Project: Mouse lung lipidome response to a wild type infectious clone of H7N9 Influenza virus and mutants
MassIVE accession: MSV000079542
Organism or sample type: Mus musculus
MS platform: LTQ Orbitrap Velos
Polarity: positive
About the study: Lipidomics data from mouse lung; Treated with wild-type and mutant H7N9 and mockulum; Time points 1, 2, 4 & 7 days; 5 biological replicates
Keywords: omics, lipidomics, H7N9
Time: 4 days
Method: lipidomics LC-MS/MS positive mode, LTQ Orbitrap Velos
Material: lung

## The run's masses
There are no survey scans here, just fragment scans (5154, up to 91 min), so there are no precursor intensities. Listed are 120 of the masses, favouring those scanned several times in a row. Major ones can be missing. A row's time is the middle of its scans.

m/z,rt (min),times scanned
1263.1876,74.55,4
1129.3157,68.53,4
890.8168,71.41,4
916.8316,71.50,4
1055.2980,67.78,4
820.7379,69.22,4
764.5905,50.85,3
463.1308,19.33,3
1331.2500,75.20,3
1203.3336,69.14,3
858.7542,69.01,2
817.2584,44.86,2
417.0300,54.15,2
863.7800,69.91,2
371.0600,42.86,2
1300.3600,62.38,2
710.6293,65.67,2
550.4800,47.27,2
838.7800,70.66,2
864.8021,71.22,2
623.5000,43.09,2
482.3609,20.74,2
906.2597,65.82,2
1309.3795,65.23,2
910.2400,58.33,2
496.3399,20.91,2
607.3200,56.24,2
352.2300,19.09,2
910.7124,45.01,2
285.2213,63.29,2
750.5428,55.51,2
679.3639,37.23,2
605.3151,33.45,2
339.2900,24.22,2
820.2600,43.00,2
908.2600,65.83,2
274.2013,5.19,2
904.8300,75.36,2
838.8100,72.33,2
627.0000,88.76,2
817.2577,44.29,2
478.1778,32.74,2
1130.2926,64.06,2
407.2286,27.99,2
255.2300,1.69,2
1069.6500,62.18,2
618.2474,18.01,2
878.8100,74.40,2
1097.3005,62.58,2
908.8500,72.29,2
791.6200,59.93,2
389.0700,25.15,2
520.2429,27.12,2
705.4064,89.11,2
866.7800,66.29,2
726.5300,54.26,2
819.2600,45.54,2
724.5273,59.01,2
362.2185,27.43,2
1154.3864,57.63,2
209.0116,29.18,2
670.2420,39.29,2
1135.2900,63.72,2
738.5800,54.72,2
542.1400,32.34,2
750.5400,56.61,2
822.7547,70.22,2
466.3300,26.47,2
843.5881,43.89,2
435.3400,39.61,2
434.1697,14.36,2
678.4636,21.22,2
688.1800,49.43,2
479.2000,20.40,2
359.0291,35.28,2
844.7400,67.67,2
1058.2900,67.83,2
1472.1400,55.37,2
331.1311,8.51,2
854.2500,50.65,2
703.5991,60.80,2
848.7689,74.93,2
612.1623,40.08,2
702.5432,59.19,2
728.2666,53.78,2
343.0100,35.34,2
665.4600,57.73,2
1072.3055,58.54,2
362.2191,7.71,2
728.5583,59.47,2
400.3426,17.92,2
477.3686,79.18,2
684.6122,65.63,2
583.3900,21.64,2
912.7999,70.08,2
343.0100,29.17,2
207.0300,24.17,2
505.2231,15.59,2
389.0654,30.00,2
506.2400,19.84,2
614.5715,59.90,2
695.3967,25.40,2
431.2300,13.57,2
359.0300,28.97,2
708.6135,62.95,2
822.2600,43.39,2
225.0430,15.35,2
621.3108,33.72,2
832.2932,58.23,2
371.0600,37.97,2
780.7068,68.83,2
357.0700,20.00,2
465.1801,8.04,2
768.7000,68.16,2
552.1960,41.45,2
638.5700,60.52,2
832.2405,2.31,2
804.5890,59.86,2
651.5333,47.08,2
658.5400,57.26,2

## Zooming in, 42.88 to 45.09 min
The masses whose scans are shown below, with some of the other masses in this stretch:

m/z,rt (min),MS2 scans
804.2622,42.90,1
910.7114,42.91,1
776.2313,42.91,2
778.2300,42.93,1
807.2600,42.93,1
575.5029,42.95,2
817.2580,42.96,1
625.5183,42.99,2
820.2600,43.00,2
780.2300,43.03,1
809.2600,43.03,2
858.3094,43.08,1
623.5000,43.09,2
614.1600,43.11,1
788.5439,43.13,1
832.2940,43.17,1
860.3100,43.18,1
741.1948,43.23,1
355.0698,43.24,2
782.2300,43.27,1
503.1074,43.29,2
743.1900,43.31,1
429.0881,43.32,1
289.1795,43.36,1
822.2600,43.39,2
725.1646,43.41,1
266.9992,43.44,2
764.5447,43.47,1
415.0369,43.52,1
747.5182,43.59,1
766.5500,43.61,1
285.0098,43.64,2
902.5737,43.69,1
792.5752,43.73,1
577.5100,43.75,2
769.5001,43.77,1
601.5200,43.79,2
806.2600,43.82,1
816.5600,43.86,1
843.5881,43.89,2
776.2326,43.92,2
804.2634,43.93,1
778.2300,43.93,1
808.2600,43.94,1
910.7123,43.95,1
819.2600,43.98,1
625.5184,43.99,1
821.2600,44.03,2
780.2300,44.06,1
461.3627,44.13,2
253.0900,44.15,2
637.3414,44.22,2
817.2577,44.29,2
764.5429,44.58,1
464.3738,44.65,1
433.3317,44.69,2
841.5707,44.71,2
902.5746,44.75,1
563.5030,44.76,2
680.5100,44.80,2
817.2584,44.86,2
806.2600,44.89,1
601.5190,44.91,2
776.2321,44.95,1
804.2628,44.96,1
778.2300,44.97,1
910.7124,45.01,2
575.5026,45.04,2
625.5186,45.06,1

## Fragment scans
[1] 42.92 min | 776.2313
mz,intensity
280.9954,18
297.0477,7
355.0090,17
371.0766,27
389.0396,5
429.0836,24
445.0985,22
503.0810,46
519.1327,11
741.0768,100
Reads as siloxane background ion. This scan alone may not settle the call.

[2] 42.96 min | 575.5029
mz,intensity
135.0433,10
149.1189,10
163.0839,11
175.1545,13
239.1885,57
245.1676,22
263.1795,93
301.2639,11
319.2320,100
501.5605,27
Ion formula probably C37H67O4+. This scan alone may not settle the call.

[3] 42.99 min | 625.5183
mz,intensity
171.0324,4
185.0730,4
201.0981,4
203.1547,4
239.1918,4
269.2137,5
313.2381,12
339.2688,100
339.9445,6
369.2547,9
Ion C41H69O4+, likely [M+H-H2O]+ of C41H70O5; structure open. Likely class: Glycerolipids. This scan alone may not settle the call.
Fragment ions:
  m/z 313.2381 C18H33O4+
  m/z 339.2688 C24H35O+

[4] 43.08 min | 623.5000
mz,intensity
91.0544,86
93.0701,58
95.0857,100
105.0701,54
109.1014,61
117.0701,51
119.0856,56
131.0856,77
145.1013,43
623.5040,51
Ion formula probably C39H68NaO4+. This ion alone may not settle the call.
Fragment ions:
  m/z 91.0544 C7H7+
  m/z 93.0701 C7H9+
  m/z 95.0857 C7H11+
  m/z 105.0701 C8H9+
  m/z 109.1014 C8H13+
  m/z 117.0701 C9H9+
  m/z 119.0856 C9H11+
  m/z 131.0856 C10H11+
  m/z 145.1013 C11H13+
  m/z 623.5040 C39H68NaO4+ precursor

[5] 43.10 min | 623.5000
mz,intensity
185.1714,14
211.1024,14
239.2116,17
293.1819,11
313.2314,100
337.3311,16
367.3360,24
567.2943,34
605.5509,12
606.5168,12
Ion formula probably C39H68NaO4+. This ion alone may not settle the call. Much of the strong signal is not assigned to this ion.

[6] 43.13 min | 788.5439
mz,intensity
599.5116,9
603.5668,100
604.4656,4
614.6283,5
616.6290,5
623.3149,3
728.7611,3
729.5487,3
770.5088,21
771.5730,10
Ion formula probably C42H79NO10P+.
Fragment ions:
  m/z 770.5088 C42H75O10P+•

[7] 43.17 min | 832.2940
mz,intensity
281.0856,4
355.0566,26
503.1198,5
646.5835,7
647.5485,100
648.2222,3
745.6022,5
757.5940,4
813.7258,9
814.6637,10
Reads as siloxane background ion. This scan alone may not settle the call.

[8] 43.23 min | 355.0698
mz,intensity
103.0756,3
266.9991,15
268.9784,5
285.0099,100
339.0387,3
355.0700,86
Reads as siloxane background ion.

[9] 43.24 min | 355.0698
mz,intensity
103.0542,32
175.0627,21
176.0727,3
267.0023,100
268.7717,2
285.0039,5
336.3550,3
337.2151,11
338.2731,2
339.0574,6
Reads as siloxane background ion. This scan alone may not settle the call.

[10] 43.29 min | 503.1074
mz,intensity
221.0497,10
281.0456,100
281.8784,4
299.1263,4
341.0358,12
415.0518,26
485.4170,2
Reads as siloxane background ion. This scan alone may not settle the call.

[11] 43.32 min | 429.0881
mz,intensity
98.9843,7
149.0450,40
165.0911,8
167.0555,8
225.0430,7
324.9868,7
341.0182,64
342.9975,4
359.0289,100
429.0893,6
Reads as siloxane background ion.

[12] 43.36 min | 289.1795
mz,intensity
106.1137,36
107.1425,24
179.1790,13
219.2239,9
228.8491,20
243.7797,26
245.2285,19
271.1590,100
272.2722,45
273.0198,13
Ion formula probably C18H25O3+. Much of the strong signal is not assigned to this ion.

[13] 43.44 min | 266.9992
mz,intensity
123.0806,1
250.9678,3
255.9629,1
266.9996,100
Reads as inorganic or metal-containing ion. This scan alone may not settle the call.

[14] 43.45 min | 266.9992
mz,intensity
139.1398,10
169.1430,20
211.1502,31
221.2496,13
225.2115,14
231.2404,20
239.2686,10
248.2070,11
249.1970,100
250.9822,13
Reads as inorganic or metal-containing ion. This scan alone may not settle the call.

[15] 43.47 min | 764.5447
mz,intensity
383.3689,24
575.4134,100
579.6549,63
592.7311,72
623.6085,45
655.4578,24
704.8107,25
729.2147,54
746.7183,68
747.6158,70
Ion formula probably C40H79NO10P+. Much of the strong signal is not assigned to this ion.

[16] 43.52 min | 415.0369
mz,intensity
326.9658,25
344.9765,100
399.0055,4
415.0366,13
Reads as inorganic or metal-containing ion.

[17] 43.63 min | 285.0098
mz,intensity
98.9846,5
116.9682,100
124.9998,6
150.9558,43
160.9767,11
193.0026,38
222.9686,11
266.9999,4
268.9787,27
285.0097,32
Reads as inorganic or metal-containing ion.

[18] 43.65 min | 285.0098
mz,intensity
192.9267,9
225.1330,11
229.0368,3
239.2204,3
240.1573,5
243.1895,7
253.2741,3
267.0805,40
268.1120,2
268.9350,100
Reads as inorganic or metal-containing ion. This scan alone may not settle the call.

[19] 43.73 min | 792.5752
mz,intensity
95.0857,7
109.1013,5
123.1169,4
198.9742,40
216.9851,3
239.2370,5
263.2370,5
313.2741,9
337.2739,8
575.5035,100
Ion formula probably C42H83NO10P+.
Fragment ions:
  m/z 95.0857 C7H11+
  m/z 109.1013 C8H13+
  m/z 123.1169 C9H15+
  m/z 239.2370 C16H31O+
  m/z 263.2370 C18H31O+
  m/z 313.2741 C19H37O3+
  m/z 337.2739 C21H37O3+
  m/z 575.5035 C37H67O4+

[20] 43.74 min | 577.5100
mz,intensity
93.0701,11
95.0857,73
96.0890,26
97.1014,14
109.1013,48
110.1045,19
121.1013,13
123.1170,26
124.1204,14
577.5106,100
Fragments with one fitting formula: 123.1170 C9H15+, 121.1013 C9H13+, 109.1013 C8H13+, 97.1014 C7H13+, 95.0857 C7H11+, 93.0701 C7H9+.

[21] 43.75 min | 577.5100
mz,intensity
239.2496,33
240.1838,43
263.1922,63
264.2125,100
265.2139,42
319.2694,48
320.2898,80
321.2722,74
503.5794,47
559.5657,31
Not annotated.

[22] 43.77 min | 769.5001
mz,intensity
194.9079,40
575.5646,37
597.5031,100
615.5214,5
Ion formula probably C40H75NaO10P+.
Fragment ions:
  m/z 597.5031 C36H70O4P+
  m/z 615.5214 C36H71O7+

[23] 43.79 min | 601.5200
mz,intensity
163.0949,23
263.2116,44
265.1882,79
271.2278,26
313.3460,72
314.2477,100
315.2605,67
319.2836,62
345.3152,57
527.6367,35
Ion formula probably C39H69O4+. This scan alone may not settle the call.

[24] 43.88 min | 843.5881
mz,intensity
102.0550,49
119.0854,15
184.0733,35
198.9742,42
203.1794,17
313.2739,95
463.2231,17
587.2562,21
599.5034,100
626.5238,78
Fragments with one fitting formula: 119.0854 C9H11+, 102.0550 C4H8NO2+.

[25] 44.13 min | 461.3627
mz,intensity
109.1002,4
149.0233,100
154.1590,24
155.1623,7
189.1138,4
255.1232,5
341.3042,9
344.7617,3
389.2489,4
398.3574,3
Ion formula probably C29H49O4+. This ion alone may not settle the call.
Fragment ions:
  m/z 149.0233 C8H5O3+
  m/z 341.3042 C21H41O3+

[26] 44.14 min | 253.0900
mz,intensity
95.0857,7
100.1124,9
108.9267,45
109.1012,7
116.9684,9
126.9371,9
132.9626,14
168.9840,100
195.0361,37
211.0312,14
Fragments with one fitting formula: 109.1012 C8H13+, 95.0857 C7H11+.

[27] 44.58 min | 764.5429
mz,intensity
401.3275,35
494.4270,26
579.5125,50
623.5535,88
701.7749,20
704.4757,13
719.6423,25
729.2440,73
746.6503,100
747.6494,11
Ion formula probably C40H79NO10P+.

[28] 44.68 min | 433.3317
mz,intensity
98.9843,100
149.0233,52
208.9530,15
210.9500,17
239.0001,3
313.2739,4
Ion formula probably C27H45O4+. Much of the strong signal is not assigned to this ion.

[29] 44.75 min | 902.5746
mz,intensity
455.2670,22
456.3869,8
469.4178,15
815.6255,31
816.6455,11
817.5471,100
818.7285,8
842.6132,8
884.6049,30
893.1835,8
Ion formula probably C47H85NO13P+.

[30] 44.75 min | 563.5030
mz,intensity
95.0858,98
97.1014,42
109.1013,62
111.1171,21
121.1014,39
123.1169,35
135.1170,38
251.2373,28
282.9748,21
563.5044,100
Ion formula probably C36H67O4+.
Fragment ions:
  m/z 95.0858 C7H11+
  m/z 97.1014 C7H13+
  m/z 109.1013 C8H13+
  m/z 111.1171 C8H15+
  m/z 121.1014 C9H13+
  m/z 123.1169 C9H15+
  m/z 135.1170 C10H15+
  m/z 251.2373 C17H31O+
  m/z 563.5044 C36H67O4+ precursor

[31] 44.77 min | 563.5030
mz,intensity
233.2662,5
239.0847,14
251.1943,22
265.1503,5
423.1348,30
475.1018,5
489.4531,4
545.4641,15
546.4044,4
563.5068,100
The ion is C36H67O4+. This scan alone may not settle the call.

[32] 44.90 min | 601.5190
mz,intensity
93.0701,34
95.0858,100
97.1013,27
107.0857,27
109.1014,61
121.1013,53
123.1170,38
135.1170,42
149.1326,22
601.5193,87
Ion C39H69O4+, likely [M+H-H2O]+ of C39H70O5; structure open.
Fragment ions:
  m/z 93.0701 C7H9+
  m/z 95.0858 C7H11+
  m/z 97.1013 C7H13+
  m/z 107.0857 C8H11+
  m/z 109.1014 C8H13+
  m/z 121.1013 C9H13+
  m/z 123.1170 C9H15+
  m/z 135.1170 C10H15+
  m/z 149.1326 C11H17+
  m/z 601.5193 C39H69O4+ precursor

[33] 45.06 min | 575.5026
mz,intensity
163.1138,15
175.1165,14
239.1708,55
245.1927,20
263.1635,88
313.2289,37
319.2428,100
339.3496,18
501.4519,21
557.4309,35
The ion is C37H67O4+. This scan alone may not settle the call.

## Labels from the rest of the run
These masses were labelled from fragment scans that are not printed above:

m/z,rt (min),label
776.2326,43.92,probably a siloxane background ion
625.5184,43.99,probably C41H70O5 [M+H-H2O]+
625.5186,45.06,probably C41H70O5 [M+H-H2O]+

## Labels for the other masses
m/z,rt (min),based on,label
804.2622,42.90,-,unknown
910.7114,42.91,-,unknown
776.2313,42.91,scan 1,probably a siloxane background ion
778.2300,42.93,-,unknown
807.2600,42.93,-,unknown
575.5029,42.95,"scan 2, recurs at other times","tentatively C37H67O4+ (perhaps background, or a peak's tail)"
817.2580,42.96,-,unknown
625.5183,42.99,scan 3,probably C41H70O5 [M+H-H2O]+
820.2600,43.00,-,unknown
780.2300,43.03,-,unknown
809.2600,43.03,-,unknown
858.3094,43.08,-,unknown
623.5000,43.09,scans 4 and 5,tentatively C39H68NaO4+
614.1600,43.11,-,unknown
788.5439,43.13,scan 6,tentatively C42H79NO10P+
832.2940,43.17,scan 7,probably a siloxane background ion
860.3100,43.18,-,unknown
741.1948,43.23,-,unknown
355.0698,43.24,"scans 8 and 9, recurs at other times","probably a siloxane background ion (perhaps background, or a peak's tail)"
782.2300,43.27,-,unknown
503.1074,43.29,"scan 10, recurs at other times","probably a siloxane background ion (perhaps background, or a peak's tail)"
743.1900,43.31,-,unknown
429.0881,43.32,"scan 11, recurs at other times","probably a siloxane background ion (perhaps background, or a peak's tail)"
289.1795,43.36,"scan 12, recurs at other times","tentatively C18H25O3+ (the spectrum may be mixed) (perhaps background, or a peak's tail)"
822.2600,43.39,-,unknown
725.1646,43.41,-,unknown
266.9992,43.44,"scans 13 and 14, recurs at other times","probably an inorganic or metal-containing ion (perhaps background, or a peak's tail)"
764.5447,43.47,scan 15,tentatively C40H79NO10P+ (the spectrum may be mixed)
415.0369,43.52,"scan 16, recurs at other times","probably an inorganic or metal-containing ion (perhaps background, or a peak's tail)"
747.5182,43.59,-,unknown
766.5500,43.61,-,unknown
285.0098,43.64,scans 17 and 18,probably an inorganic or metal-containing ion
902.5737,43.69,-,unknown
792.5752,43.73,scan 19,tentatively C42H83NO10P+
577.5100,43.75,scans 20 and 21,unknown
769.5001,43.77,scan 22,tentatively C40H75NaO10P+
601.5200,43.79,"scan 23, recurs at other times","tentatively C39H69O4+ (perhaps background, or a peak's tail)"
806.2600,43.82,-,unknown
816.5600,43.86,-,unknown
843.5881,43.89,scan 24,unknown
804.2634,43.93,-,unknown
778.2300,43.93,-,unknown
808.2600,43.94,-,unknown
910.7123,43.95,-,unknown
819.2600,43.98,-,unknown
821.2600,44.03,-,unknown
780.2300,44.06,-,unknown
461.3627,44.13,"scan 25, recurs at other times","tentatively C29H49O4+ (perhaps background, or a peak's tail)"
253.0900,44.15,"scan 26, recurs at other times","unknown (perhaps background, or a peak's tail)"
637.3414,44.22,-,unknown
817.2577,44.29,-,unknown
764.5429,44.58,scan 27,tentatively C40H79NO10P+
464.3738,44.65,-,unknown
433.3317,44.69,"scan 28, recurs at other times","tentatively C27H45O4+ (the spectrum may be mixed) (perhaps background, or a peak's tail)"
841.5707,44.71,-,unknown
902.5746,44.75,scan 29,tentatively C47H85NO13P+
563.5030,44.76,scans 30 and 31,tentatively C36H67O4+
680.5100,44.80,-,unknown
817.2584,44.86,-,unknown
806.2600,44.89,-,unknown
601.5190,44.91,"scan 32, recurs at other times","probably C39H70O5 [M+H-H2O]+ (perhaps background, or a peak's tail)"
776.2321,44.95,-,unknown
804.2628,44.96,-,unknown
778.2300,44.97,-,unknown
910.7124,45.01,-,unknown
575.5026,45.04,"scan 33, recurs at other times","probably C37H67O4+ (perhaps background, or a peak's tail)"